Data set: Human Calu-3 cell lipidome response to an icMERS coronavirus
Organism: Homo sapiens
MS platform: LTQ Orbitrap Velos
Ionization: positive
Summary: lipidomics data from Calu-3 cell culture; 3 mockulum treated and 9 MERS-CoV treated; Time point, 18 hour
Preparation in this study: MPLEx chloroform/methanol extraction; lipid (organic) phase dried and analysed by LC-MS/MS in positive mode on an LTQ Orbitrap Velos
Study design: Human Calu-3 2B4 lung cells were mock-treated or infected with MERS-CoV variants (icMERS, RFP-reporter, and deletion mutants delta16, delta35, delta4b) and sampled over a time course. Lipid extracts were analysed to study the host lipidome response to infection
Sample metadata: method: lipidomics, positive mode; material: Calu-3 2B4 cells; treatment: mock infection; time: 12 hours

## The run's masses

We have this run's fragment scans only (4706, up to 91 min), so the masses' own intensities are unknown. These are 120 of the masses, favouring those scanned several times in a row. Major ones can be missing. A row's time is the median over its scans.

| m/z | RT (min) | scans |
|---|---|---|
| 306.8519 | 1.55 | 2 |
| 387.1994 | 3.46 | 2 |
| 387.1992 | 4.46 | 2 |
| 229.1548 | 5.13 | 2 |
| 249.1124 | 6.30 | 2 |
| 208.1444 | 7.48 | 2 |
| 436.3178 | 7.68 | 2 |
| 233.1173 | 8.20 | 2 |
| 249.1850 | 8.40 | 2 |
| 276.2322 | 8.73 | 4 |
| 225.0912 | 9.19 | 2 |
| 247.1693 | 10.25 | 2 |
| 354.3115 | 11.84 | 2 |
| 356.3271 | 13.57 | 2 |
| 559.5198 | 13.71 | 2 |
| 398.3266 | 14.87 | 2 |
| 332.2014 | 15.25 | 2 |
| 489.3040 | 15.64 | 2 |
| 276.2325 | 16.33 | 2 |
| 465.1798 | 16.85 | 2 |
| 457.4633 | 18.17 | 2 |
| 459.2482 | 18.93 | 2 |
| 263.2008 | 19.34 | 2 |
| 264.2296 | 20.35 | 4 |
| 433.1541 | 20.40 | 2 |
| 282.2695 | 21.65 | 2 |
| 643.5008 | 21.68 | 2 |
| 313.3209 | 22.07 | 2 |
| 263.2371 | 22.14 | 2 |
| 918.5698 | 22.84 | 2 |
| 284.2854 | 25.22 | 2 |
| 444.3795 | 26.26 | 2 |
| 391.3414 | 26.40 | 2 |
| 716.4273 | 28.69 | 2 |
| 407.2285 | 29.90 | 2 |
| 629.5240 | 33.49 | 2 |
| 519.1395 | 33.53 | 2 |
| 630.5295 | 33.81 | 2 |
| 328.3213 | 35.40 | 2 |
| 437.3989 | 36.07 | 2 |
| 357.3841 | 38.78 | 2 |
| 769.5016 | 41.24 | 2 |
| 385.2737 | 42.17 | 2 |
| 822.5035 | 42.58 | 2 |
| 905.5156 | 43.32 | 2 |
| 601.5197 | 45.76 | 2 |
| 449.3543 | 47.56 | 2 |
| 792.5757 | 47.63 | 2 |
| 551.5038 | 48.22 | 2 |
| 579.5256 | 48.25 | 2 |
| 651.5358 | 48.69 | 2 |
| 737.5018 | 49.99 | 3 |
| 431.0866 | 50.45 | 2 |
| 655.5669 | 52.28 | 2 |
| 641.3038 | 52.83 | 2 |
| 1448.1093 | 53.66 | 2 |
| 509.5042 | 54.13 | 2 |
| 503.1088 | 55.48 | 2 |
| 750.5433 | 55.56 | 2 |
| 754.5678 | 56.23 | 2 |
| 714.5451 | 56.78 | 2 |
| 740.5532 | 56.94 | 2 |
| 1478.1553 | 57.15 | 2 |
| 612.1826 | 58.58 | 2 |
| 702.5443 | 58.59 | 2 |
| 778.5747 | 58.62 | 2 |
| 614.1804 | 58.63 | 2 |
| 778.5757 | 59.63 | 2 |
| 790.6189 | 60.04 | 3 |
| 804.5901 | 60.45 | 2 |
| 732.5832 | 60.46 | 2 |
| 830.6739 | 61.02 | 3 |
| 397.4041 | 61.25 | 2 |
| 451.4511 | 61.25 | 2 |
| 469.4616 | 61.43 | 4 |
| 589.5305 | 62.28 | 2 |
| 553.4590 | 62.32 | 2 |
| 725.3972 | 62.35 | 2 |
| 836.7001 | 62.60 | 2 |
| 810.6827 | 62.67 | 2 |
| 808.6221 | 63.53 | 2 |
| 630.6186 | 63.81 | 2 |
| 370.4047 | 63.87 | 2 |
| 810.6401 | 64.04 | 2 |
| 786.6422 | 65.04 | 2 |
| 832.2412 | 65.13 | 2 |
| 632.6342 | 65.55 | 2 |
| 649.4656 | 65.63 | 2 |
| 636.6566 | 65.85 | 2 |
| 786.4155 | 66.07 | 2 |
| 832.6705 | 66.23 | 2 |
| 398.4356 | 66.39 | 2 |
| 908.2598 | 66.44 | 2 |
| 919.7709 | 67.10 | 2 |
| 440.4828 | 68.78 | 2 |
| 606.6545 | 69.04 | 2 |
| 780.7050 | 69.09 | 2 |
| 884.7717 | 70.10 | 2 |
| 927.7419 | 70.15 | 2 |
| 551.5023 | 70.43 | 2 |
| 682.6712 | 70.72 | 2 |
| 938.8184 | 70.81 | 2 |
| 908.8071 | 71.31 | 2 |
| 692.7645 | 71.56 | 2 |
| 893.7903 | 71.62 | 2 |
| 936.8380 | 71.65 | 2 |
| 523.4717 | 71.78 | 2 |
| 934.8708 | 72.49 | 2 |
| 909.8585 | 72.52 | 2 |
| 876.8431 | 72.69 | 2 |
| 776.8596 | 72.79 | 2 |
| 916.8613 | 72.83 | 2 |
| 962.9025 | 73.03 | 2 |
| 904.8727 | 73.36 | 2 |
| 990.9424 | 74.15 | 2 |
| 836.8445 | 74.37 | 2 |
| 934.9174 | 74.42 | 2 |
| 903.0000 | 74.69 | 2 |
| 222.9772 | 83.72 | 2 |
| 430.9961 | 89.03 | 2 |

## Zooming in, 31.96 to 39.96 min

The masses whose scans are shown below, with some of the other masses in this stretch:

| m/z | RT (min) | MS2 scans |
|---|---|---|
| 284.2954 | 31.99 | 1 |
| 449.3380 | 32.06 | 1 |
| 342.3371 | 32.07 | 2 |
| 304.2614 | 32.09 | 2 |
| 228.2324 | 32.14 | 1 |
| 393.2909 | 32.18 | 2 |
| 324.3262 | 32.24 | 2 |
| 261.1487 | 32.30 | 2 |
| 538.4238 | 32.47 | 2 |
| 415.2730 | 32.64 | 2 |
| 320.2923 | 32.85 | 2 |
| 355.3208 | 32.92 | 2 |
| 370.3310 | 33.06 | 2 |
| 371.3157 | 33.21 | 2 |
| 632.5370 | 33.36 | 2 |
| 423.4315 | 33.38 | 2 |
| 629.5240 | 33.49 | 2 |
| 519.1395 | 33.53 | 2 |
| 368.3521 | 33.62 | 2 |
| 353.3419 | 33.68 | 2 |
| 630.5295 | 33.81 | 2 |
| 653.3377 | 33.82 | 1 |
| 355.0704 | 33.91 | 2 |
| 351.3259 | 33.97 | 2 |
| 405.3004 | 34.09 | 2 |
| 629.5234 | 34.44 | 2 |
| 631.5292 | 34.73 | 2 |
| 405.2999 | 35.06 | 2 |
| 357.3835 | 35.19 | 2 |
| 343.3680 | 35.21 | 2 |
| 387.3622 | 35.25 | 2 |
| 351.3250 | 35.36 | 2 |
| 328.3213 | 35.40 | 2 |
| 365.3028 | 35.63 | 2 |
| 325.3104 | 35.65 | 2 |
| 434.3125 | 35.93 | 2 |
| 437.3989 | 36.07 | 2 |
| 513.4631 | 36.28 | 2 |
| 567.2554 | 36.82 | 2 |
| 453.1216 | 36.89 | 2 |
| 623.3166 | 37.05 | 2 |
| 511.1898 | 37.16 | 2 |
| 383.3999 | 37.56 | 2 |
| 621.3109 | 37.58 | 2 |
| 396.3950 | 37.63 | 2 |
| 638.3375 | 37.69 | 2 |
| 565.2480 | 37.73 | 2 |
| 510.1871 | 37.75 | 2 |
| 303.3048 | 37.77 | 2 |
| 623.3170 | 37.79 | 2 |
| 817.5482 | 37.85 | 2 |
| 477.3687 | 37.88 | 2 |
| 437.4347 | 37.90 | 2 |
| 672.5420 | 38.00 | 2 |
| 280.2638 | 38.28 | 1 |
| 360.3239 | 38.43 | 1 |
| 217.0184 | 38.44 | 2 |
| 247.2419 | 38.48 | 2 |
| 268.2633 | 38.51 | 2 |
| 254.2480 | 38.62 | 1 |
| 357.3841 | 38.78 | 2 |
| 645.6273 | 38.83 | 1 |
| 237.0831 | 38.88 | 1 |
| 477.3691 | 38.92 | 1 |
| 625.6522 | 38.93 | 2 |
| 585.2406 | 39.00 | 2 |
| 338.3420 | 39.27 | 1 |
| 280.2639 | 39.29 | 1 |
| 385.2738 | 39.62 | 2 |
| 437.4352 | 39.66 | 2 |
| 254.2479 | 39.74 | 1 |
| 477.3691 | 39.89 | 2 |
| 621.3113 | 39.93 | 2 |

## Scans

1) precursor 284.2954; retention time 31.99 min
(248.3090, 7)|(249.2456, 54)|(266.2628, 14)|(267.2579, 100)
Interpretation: Best ion formula, uncertain: C18H38NO+.

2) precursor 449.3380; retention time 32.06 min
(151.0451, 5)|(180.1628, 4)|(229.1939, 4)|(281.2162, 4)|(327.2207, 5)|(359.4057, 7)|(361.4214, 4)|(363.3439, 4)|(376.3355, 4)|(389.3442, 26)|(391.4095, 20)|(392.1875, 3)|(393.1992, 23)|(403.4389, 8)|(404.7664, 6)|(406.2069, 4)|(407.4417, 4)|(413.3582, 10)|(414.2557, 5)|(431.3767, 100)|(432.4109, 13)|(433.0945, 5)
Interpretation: Best ion formula, uncertain: C26H45N2O4+. A better scan would help confirm this. Some main peaks are unassigned, so the spectrum may be mixed.

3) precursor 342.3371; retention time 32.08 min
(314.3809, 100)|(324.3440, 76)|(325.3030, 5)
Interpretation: Composition C21H44NO2+; not identified further. A better scan would help confirm this. Some main peaks are unassigned, so the spectrum may be mixed.

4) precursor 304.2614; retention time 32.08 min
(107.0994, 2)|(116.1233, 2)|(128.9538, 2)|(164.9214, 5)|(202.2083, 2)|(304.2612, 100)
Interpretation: Composition C18H35NNaO+; not identified further. This ion alone may not settle the call.

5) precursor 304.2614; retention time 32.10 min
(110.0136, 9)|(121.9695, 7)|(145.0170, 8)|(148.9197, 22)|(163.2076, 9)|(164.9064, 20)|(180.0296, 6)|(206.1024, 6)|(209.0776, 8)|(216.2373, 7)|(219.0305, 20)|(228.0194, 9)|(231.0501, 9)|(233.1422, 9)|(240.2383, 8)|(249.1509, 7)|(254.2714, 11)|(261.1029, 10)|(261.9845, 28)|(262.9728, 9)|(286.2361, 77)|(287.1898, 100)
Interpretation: Composition C18H35NNaO+; not identified further. This ion alone may not settle the call. Some main peaks are unassigned, so the spectrum may be mixed.

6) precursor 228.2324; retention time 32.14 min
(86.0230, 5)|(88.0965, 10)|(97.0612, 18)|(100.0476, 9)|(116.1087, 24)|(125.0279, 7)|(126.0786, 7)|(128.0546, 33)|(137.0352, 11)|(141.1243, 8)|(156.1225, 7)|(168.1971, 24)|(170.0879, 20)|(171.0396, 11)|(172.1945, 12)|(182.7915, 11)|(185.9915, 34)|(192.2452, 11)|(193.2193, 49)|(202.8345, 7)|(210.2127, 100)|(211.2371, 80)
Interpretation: Best ion formula, uncertain: C14H30NO+. A better scan would help confirm this. Some main peaks are unassigned, so the spectrum may be mixed.

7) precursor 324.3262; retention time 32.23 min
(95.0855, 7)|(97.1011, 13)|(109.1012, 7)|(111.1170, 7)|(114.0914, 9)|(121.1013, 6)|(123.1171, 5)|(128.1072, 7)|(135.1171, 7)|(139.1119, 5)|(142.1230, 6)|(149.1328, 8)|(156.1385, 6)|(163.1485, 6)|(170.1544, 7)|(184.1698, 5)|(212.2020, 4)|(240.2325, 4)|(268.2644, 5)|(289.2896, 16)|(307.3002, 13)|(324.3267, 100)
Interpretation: Ion C21H42NO+, likely [M+H]+ of C21H41NO; structure open.
Assigned peaks:
324.3267 C21H42NO+ precursor
307.3002 C21H39O+ (loss of NH3)
289.2896 C21H37+ (loss of H2O + NH3)
268.2644 C17H34NO+ (loss of C4H8)
240.2325 C15H30NO+ (loss of C6H12)
212.2020 C13H26NO+ (loss of C8H16)
184.1698 C11H22NO+ (loss of C10H20)
170.1544 C10H20NO+ (loss of C11H22)
163.1485 C12H19+
156.1385 C9H18NO+ (loss of C12H24)
149.1328 C11H17+
142.1230 C8H16NO+ (loss of C13H26)
139.1119 C9H15O+ (loss of C12H27N)
135.1171 C10H15+
128.1072 C7H14NO+ (loss of C14H28)
123.1171 C9H15+
121.1013 C9H13+
114.0914 C6H12NO+
111.1170 C8H15+
109.1012 C8H13+
97.1011 C7H13+
95.0855 C7H11+

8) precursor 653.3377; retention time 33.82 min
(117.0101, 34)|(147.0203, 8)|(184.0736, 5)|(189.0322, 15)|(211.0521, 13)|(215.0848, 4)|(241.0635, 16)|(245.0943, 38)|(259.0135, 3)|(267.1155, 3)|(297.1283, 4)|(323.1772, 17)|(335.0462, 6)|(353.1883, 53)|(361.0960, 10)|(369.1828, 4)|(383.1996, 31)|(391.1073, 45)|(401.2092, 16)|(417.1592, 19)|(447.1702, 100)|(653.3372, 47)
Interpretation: Best ion formula, uncertain: C34H55O8P2+.
Assigned peaks:
653.3372 C34H55O8P2+ precursor
447.1702 C20H33O7P2+
417.1592 C19H31O6P2+
391.1073 C16H25O7P2+
383.1996 C20H32O5P+
369.1828 C19H30O5P+
361.0960 C15H23O6P2+
353.1883 C19H30O4P+
335.0462 C19H12O4P+
323.1772 C18H28O3P+
245.0943 C11H18O4P+
241.0635 C11H14O4P+
211.0521 C10H12O3P+
189.0322 C7H10O4P+
147.0203 C5H8O3P+

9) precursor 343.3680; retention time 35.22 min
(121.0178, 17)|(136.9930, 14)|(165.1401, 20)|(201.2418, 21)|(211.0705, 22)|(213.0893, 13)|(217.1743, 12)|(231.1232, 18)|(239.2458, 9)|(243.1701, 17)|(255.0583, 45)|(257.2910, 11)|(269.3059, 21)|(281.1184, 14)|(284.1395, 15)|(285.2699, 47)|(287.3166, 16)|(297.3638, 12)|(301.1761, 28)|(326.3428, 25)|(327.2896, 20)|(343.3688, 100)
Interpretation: Neutral losses: NH3 to 326.3428, CH2O2 to 297.3638.

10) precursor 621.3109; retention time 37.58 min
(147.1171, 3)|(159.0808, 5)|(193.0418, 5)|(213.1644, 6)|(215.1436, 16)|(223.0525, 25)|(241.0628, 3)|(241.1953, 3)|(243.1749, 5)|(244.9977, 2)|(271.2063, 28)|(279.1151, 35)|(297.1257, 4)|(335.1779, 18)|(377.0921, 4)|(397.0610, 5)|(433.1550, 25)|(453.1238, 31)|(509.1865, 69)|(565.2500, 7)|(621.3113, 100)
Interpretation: Ion C33H51O7P2+, likely [M+H]+ of C33H50O7P2; structure open. Likely class: Benzene and substituted derivatives.
Assigned peaks:
621.3113 C33H51O7P2+ precursor
565.2500 C29H43O7P2+ (loss of C4H8)
509.1865 C25H35O7P2+ (loss of C8H16)
453.1238 C21H27O7P2+ (loss of C12H24)
433.1550 C19H31O7P2+ (loss of C14H20)
397.0610 C17H19O7P2+
377.0921 C15H23O7P2+
335.1779 C19H28O3P+
297.1257 C15H22O4P+
279.1151 C15H20O3P+
271.2063 C19H27O+
243.1749 C17H23O+
241.1953 C18H25+
223.0525 C11H12O3P+
215.1436 C15H19O+
213.1644 C16H21+
159.0808 C11H11O+
147.1171 C11H15+

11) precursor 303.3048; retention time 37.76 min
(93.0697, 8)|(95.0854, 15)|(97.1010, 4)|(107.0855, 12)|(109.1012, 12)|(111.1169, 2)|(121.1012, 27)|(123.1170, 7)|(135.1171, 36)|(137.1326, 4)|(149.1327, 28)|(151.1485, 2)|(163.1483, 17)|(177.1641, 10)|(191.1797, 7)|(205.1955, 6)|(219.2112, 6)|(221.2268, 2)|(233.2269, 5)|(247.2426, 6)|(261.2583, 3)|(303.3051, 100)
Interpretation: Composition C22H39+; not identified further.
Assigned peaks:
303.3051 C22H39+ precursor
261.2583 C19H33+ (loss of C3H6)
247.2426 C18H31+ (loss of C4H8)
233.2269 C17H29+ (loss of C5H10)
221.2268 C16H29+ (loss of C6H10)
219.2112 C16H27+ (loss of C6H12)
205.1955 C15H25+ (loss of C7H14)
191.1797 C14H23+ (loss of C8H16)
177.1641 C13H21+ (loss of C9H18)
163.1483 C12H19+ (loss of C10H20)
151.1485 C11H19+ (loss of C11H20)
149.1327 C11H17+ (loss of C11H22)
137.1326 C10H17+ (loss of C12H22)
135.1171 C10H15+ (loss of C12H24)
123.1170 C9H15+ (loss of C13H24)
121.1012 C9H13+ (loss of C13H26)
111.1169 C8H15+ (loss of C14H24)
109.1012 C8H13+ (loss of C14H26)
107.0855 C8H11+ (loss of C14H28)
97.1010 C7H13+
95.0854 C7H11+
93.0697 C7H9+

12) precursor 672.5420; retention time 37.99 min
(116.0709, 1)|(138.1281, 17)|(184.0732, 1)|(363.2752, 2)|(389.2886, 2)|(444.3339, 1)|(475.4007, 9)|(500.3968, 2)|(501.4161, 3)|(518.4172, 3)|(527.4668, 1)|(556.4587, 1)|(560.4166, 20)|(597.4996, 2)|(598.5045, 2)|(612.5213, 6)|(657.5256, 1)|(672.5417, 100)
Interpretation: C38H74NO8+ fits the precursor's mass; [M+H]+ of C38H73NO8. Structure not assigned.
Assigned peaks:
672.5417 C38H74NO8+ precursor
612.5213 C36H70NO6+ (loss of C2H4O2)
598.5045 C35H68NO6+ (loss of C3H6O2)
560.4166 C30H58NO8+ (loss of C8H16)
556.4587 C32H62NO6+ (loss of C6H12O2)
527.4668 C32H63O5+ (loss of C6H11NO3)
501.4161 C29H57O6+ (loss of C9H17NO2)
500.3968 C28H54NO6+ (loss of C10H20O2)
475.4007 C27H55O6+ (loss of C11H19NO2)
444.3339 C24H46NO6+
363.2752 C19H39O6+
138.1281 C9H16N+
116.0709 C5H10NO2+

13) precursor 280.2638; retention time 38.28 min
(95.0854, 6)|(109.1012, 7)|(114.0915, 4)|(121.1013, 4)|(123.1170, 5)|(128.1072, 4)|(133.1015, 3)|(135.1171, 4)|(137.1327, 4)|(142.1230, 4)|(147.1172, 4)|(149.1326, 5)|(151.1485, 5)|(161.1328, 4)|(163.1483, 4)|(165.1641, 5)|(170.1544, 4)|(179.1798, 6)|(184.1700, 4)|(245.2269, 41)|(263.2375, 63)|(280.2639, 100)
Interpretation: Composition C18H34NO+; not identified further.
Assigned peaks:
280.2639 C18H34NO+ precursor
263.2375 C18H31O+ (loss of NH3)
245.2269 C18H29+ (loss of H2O + NH3)
184.1700 C11H22NO+ (loss of C7H12)
179.1798 C13H23+ (loss of C5H11NO)
170.1544 C10H20NO+ (loss of C8H14)
165.1641 C12H21+ (loss of C6H13NO)
163.1483 C12H19+ (loss of C6H15NO)
151.1485 C11H19+ (loss of C7H15NO)
149.1326 C11H17+ (loss of C7H17NO)
147.1172 C11H15+
142.1230 C8H16NO+ (loss of C10H18)
137.1327 C10H17+ (loss of C8H17NO)
135.1171 C10H15+ (loss of C8H19NO)
133.1015 C10H13+
128.1072 C7H14NO+ (loss of C11H20)
123.1170 C9H15+ (loss of C9H19NO)
121.1013 C9H13+ (loss of C9H21NO)
114.0915 C6H12NO+ (loss of C12H22)
109.1012 C8H13+ (loss of C10H21NO)
95.0854 C7H11+ (loss of C11H23NO)

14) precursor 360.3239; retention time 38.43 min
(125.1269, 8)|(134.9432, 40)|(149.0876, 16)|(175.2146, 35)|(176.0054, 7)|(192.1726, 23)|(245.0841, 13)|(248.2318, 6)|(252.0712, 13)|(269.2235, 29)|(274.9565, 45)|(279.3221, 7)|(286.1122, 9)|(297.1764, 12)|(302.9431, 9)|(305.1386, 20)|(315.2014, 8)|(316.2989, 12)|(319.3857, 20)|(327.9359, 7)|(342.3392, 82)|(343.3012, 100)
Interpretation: Composition C22H43NNaO+; not identified further. This ion alone may not settle the call.

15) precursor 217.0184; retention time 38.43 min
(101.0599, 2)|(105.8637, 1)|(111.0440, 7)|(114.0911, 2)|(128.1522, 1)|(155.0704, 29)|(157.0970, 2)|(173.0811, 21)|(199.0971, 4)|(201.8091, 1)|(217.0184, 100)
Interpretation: Low-mass fragments fit 111.0440 C6H7O2+.

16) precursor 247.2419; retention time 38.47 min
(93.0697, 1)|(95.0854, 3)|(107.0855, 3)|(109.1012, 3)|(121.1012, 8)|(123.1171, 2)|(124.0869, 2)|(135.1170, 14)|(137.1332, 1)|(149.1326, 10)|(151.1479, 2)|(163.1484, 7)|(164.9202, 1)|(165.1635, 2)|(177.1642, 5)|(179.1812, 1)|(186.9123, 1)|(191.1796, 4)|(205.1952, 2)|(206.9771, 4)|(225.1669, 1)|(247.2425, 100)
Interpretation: Composition C18H31+; not identified further.
Assigned peaks:
247.2425 C18H31+ precursor
205.1952 C15H25+ (loss of C3H6)
191.1796 C14H23+ (loss of C4H8)
177.1642 C13H21+ (loss of C5H10)
165.1635 C12H21+ (loss of C6H10)
163.1484 C12H19+ (loss of C6H12)
151.1479 C11H19+ (loss of C7H12)
149.1326 C11H17+ (loss of C7H14)
137.1332 C10H17+ (loss of C8H14)
135.1170 C10H15+ (loss of C8H16)
123.1171 C9H15+ (loss of C9H16)
121.1012 C9H13+ (loss of C9H18)
109.1012 C8H13+ (loss of C10H18)
107.0855 C8H11+ (loss of C10H20)
95.0854 C7H11+ (loss of C11H20)
93.0697 C7H9+ (loss of C11H22)

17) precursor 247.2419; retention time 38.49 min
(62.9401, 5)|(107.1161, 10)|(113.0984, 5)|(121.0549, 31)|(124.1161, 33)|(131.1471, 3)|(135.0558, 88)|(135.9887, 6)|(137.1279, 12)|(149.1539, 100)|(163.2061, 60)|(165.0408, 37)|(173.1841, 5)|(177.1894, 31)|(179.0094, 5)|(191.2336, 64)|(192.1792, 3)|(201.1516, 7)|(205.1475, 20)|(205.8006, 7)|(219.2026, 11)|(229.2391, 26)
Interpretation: Composition C18H31+; not identified further. A better scan would help confirm this. Some main peaks are unassigned, so the spectrum may be mixed.

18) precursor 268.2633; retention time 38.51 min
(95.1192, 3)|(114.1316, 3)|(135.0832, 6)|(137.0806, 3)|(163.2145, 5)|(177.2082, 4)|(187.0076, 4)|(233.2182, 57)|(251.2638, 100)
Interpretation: Composition C17H34NO+; not identified further. A better scan would help confirm this. Some main peaks are unassigned, so the spectrum may be mixed.

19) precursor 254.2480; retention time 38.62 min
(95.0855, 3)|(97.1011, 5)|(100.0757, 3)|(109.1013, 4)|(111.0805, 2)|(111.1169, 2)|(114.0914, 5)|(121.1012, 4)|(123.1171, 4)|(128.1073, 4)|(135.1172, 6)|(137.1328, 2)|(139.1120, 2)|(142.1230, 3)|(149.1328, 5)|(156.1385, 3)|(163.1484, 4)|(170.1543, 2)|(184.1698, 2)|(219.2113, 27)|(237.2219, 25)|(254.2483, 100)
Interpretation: Ion C16H32NO+, likely [M+H]+ of C16H31NO; structure open. Likely class: Fatty Acyls.
Assigned peaks:
254.2483 C16H32NO+ precursor
237.2219 C16H29O+ (loss of NH3)
219.2113 C16H27+ (loss of H2O + NH3)
184.1698 C11H22NO+ (loss of C5H10)
170.1543 C10H20NO+ (loss of C6H12)
156.1385 C9H18NO+ (loss of C7H14)
142.1230 C8H16NO+ (loss of C8H16)
139.1120 C9H15O+ (loss of C7H17N)
137.1328 C10H17+ (loss of C6H15NO)
135.1172 C10H15+
128.1073 C7H14NO+ (loss of C9H18)
123.1171 C9H15+ (loss of C7H17NO)
121.1012 C9H13+
114.0914 C6H12NO+ (loss of C10H20)
111.1169 C8H15+ (loss of C8H17NO)
111.0805 C7H11O+ (loss of C9H21N)
109.1013 C8H13+ (loss of C8H19NO)
100.0757 C5H10NO+ (loss of C11H22)
97.1011 C7H13+ (loss of C9H19NO)
95.0855 C7H11+ (loss of C9H21NO)

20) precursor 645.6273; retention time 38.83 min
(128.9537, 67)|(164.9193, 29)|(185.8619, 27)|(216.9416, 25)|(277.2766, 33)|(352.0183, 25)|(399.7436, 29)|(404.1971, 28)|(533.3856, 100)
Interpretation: Best ion formula, uncertain: C40H82N2NaO2+. This ion alone may not settle the call.

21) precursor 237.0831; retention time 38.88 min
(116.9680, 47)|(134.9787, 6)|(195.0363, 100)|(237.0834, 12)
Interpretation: Reads as inorganic or metal-containing ion.

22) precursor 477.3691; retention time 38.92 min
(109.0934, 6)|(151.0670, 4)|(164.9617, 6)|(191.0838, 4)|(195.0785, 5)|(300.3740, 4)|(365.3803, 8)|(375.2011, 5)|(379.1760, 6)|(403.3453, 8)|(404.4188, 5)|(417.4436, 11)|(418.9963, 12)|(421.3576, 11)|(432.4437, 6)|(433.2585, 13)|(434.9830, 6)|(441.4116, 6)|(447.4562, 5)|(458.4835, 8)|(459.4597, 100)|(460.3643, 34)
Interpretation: Best ion formula, uncertain: C28H49N2O4+. A better scan would help confirm this.

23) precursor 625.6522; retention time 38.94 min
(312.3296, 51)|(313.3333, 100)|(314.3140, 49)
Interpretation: Best ion formula, uncertain: C40H83N2O2+. The selected precursor is its M+2 isotope peak.

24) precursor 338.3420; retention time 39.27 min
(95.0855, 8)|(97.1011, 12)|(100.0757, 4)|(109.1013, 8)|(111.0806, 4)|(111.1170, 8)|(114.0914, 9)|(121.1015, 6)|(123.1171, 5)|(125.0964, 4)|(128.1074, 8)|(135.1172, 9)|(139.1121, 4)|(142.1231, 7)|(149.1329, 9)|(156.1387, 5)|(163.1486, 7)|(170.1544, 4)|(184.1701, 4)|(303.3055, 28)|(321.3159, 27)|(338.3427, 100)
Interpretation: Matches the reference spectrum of FA 22:1 amide: C22H43NO, ion [M+H]+.
Assigned peaks:
338.3427 C22H44NO+ precursor
321.3159 C22H41O+ (loss of NH3)
303.3055 C22H39+ (loss of H2O + NH3)
184.1701 C11H22NO+ (loss of C11H22)
170.1544 C10H20NO+ (loss of C12H24)
163.1486 C12H19+
156.1387 C9H18NO+ (loss of C13H26)
149.1329 C11H17+
142.1231 C8H16NO+ (loss of C14H28)
139.1121 C9H15O+ (loss of C13H29N)
135.1172 C10H15+
128.1074 C7H14NO+
123.1171 C9H15+
121.1015 C9H13+
114.0914 C6H12NO+
111.1170 C8H15+
109.1013 C8H13+
97.1011 C7H13+

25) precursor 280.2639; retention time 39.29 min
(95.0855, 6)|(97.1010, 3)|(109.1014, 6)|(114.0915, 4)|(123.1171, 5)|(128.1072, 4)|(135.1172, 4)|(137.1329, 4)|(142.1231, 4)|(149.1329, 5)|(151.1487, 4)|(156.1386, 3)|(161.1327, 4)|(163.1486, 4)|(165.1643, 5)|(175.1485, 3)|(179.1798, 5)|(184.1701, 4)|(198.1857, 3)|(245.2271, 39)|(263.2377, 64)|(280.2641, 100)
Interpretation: Composition C18H34NO+; not identified further.
Assigned peaks:
280.2641 C18H34NO+ precursor
263.2377 C18H31O+ (loss of NH3)
245.2271 C18H29+ (loss of H2O + NH3)
198.1857 C12H24NO+ (loss of C6H10)
184.1701 C11H22NO+ (loss of C7H12)
179.1798 C13H23+ (loss of C5H11NO)
165.1643 C12H21+ (loss of C6H13NO)
163.1486 C12H19+ (loss of C6H15NO)
156.1386 C9H18NO+ (loss of C9H16)
151.1487 C11H19+ (loss of C7H15NO)
149.1329 C11H17+ (loss of C7H17NO)
142.1231 C8H16NO+ (loss of C10H18)
137.1329 C10H17+ (loss of C8H17NO)
135.1172 C10H15+ (loss of C8H19NO)
128.1072 C7H14NO+ (loss of C11H20)
123.1171 C9H15+ (loss of C9H19NO)
114.0915 C6H12NO+ (loss of C12H22)
109.1014 C8H13+ (loss of C10H21NO)
97.1010 C7H13+ (loss of C11H21NO)
95.0855 C7H11+ (loss of C11H23NO)

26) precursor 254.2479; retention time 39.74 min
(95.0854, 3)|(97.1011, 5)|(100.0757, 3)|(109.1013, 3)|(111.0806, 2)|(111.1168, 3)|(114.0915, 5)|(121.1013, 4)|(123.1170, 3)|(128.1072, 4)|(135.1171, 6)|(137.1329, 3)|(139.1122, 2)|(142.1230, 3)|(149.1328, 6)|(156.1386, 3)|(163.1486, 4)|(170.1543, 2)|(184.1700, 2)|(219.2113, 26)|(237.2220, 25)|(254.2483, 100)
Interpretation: Ion C16H32NO+, likely [M+H]+ of C16H31NO; structure open.
Assigned peaks:
254.2483 C16H32NO+ precursor
237.2220 C16H29O+ (loss of NH3)
219.2113 C16H27+ (loss of H2O + NH3)
184.1700 C11H22NO+ (loss of C5H10)
170.1543 C10H20NO+ (loss of C6H12)
156.1386 C9H18NO+ (loss of C7H14)
142.1230 C8H16NO+ (loss of C8H16)
139.1122 C9H15O+ (loss of C7H17N)
137.1329 C10H17+ (loss of C6H15NO)
135.1171 C10H15+
128.1072 C7H14NO+ (loss of C9H18)
123.1170 C9H15+ (loss of C7H17NO)
121.1013 C9H13+
114.0915 C6H12NO+ (loss of C10H20)
111.1168 C8H15+ (loss of C8H17NO)
111.0806 C7H11O+ (loss of C9H21N)
109.1013 C8H13+ (loss of C8H19NO)
100.0757 C5H10NO+ (loss of C11H22)
97.1011 C7H13+ (loss of C9H19NO)
95.0854 C7H11+ (loss of C9H21NO)

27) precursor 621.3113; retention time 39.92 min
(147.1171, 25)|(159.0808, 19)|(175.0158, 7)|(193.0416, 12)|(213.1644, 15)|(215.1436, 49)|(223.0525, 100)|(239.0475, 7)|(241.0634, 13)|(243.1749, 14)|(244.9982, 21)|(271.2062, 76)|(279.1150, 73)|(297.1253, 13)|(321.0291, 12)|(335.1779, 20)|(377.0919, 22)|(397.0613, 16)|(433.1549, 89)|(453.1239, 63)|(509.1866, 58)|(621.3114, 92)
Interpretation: Ion C33H51O7P2+, likely [M+H]+ of C33H50O7P2; structure open. Likely class: Benzene and substituted derivatives.
Assigned peaks:
621.3114 C33H51O7P2+ precursor
509.1866 C25H35O7P2+ (loss of C8H16)
453.1239 C21H27O7P2+ (loss of C12H24)
433.1549 C19H31O7P2+ (loss of C14H20)
397.0613 C17H19O7P2+
377.0919 C15H23O7P2+
335.1779 C19H28O3P+
321.0291 C11H15O7P2+
297.1253 C15H22O4P+
279.1150 C15H20O3P+
271.2062 C19H27O+
244.9982 C5H11O7P2+
243.1749 C17H23O+
241.0634 C11H14O4P+
239.0475 C11H12O4P+
223.0525 C11H12O3P+
215.1436 C15H19O+
213.1644 C16H21+
175.0158 C6H8O4P+
159.0808 C11H11O+
147.1171 C11H15+

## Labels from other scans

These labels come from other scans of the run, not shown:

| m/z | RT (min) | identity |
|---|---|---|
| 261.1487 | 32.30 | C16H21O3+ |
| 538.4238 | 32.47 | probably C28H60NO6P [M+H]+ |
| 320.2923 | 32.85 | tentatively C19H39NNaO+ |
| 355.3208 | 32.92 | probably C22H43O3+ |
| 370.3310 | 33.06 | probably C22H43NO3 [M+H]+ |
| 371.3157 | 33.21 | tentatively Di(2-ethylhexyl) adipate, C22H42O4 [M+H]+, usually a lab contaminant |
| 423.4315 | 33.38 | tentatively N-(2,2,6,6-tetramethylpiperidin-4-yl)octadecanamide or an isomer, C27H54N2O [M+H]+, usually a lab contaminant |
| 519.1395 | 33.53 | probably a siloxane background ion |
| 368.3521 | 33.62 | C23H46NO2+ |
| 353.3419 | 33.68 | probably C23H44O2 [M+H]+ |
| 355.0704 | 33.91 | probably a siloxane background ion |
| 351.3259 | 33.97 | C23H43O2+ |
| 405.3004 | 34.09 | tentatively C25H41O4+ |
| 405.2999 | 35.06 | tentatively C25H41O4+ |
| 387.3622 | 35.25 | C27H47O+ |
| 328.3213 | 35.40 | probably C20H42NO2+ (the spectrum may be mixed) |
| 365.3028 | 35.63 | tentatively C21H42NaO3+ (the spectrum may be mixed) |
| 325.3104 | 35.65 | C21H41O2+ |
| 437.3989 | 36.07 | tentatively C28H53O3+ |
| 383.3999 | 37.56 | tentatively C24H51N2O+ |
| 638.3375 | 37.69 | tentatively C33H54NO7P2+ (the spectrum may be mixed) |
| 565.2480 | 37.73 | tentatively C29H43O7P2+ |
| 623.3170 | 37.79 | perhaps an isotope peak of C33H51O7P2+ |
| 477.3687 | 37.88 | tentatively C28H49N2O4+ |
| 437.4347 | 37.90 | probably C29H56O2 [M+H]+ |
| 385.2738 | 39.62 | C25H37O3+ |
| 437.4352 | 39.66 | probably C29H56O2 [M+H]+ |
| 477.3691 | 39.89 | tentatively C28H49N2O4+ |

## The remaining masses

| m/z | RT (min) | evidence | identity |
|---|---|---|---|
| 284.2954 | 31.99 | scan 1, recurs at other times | tentatively C18H38NO+ (perhaps background, or a peak's tail) |
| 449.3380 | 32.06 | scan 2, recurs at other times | tentatively C26H45N2O4+ (the spectrum may be mixed) (perhaps background, or a peak's tail) |
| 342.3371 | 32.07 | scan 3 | probably C21H44NO2+ (the spectrum may be mixed) |
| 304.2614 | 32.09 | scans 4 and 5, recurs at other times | probably C18H35NNaO+ (perhaps background, or a peak's tail) |
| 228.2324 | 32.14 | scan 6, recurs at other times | tentatively C14H30NO+ (the spectrum may be mixed) (perhaps background, or a peak's tail) |
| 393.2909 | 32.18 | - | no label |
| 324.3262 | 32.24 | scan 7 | probably C21H41NO [M+H]+ |
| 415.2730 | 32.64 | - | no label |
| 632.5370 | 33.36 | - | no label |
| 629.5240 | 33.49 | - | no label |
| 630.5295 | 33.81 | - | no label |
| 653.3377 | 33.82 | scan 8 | tentatively C34H55O8P2+ |
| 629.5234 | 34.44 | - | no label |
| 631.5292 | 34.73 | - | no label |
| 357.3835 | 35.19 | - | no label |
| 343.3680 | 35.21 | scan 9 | no label |
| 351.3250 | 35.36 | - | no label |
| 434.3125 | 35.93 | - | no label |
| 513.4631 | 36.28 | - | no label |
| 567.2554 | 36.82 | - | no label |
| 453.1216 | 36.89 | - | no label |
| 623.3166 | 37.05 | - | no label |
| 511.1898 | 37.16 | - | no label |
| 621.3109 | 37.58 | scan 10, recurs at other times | probably C33H50O7P2 [M+H]+ (perhaps background, or a peak's tail) |
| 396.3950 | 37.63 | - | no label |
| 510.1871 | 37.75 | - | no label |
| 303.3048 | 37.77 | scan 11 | C22H39+ |
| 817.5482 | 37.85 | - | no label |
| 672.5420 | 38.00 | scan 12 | probably C38H73NO8 [M+H]+ |
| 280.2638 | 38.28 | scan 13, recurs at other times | C18H34NO+ (perhaps background, or a peak's tail) |
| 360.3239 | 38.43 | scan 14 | probably C22H43NNaO+ |
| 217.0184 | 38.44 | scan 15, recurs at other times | no label (perhaps background, or a peak's tail) |
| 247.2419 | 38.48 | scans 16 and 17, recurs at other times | C18H31+ (perhaps background, or a peak's tail) |
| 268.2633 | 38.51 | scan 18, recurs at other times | probably C17H34NO+ (the spectrum may be mixed) (perhaps background, or a peak's tail) |
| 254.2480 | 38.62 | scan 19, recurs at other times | probably C16H31NO [M+H]+ (perhaps background, or a peak's tail) |
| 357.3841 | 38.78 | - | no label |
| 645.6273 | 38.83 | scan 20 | tentatively C40H82N2NaO2+ |
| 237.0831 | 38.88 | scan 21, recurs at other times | probably an inorganic or metal-containing ion (perhaps background, or a peak's tail) |
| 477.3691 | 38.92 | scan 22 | tentatively C28H49N2O4+ |
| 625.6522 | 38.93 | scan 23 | perhaps an isotope peak of C40H83N2O2+ |
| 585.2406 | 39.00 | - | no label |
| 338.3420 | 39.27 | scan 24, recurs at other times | putatively FA 22:1 amide, C22H43NO [M+H]+, usually a lab contaminant (perhaps background, or a peak's tail) |
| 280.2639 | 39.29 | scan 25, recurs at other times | C18H34NO+ (perhaps background, or a peak's tail) |
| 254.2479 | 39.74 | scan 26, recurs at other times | probably C16H31NO [M+H]+ (perhaps background, or a peak's tail) |
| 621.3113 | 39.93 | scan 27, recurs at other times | probably C33H50O7P2 [M+H]+ (perhaps background, or a peak's tail) |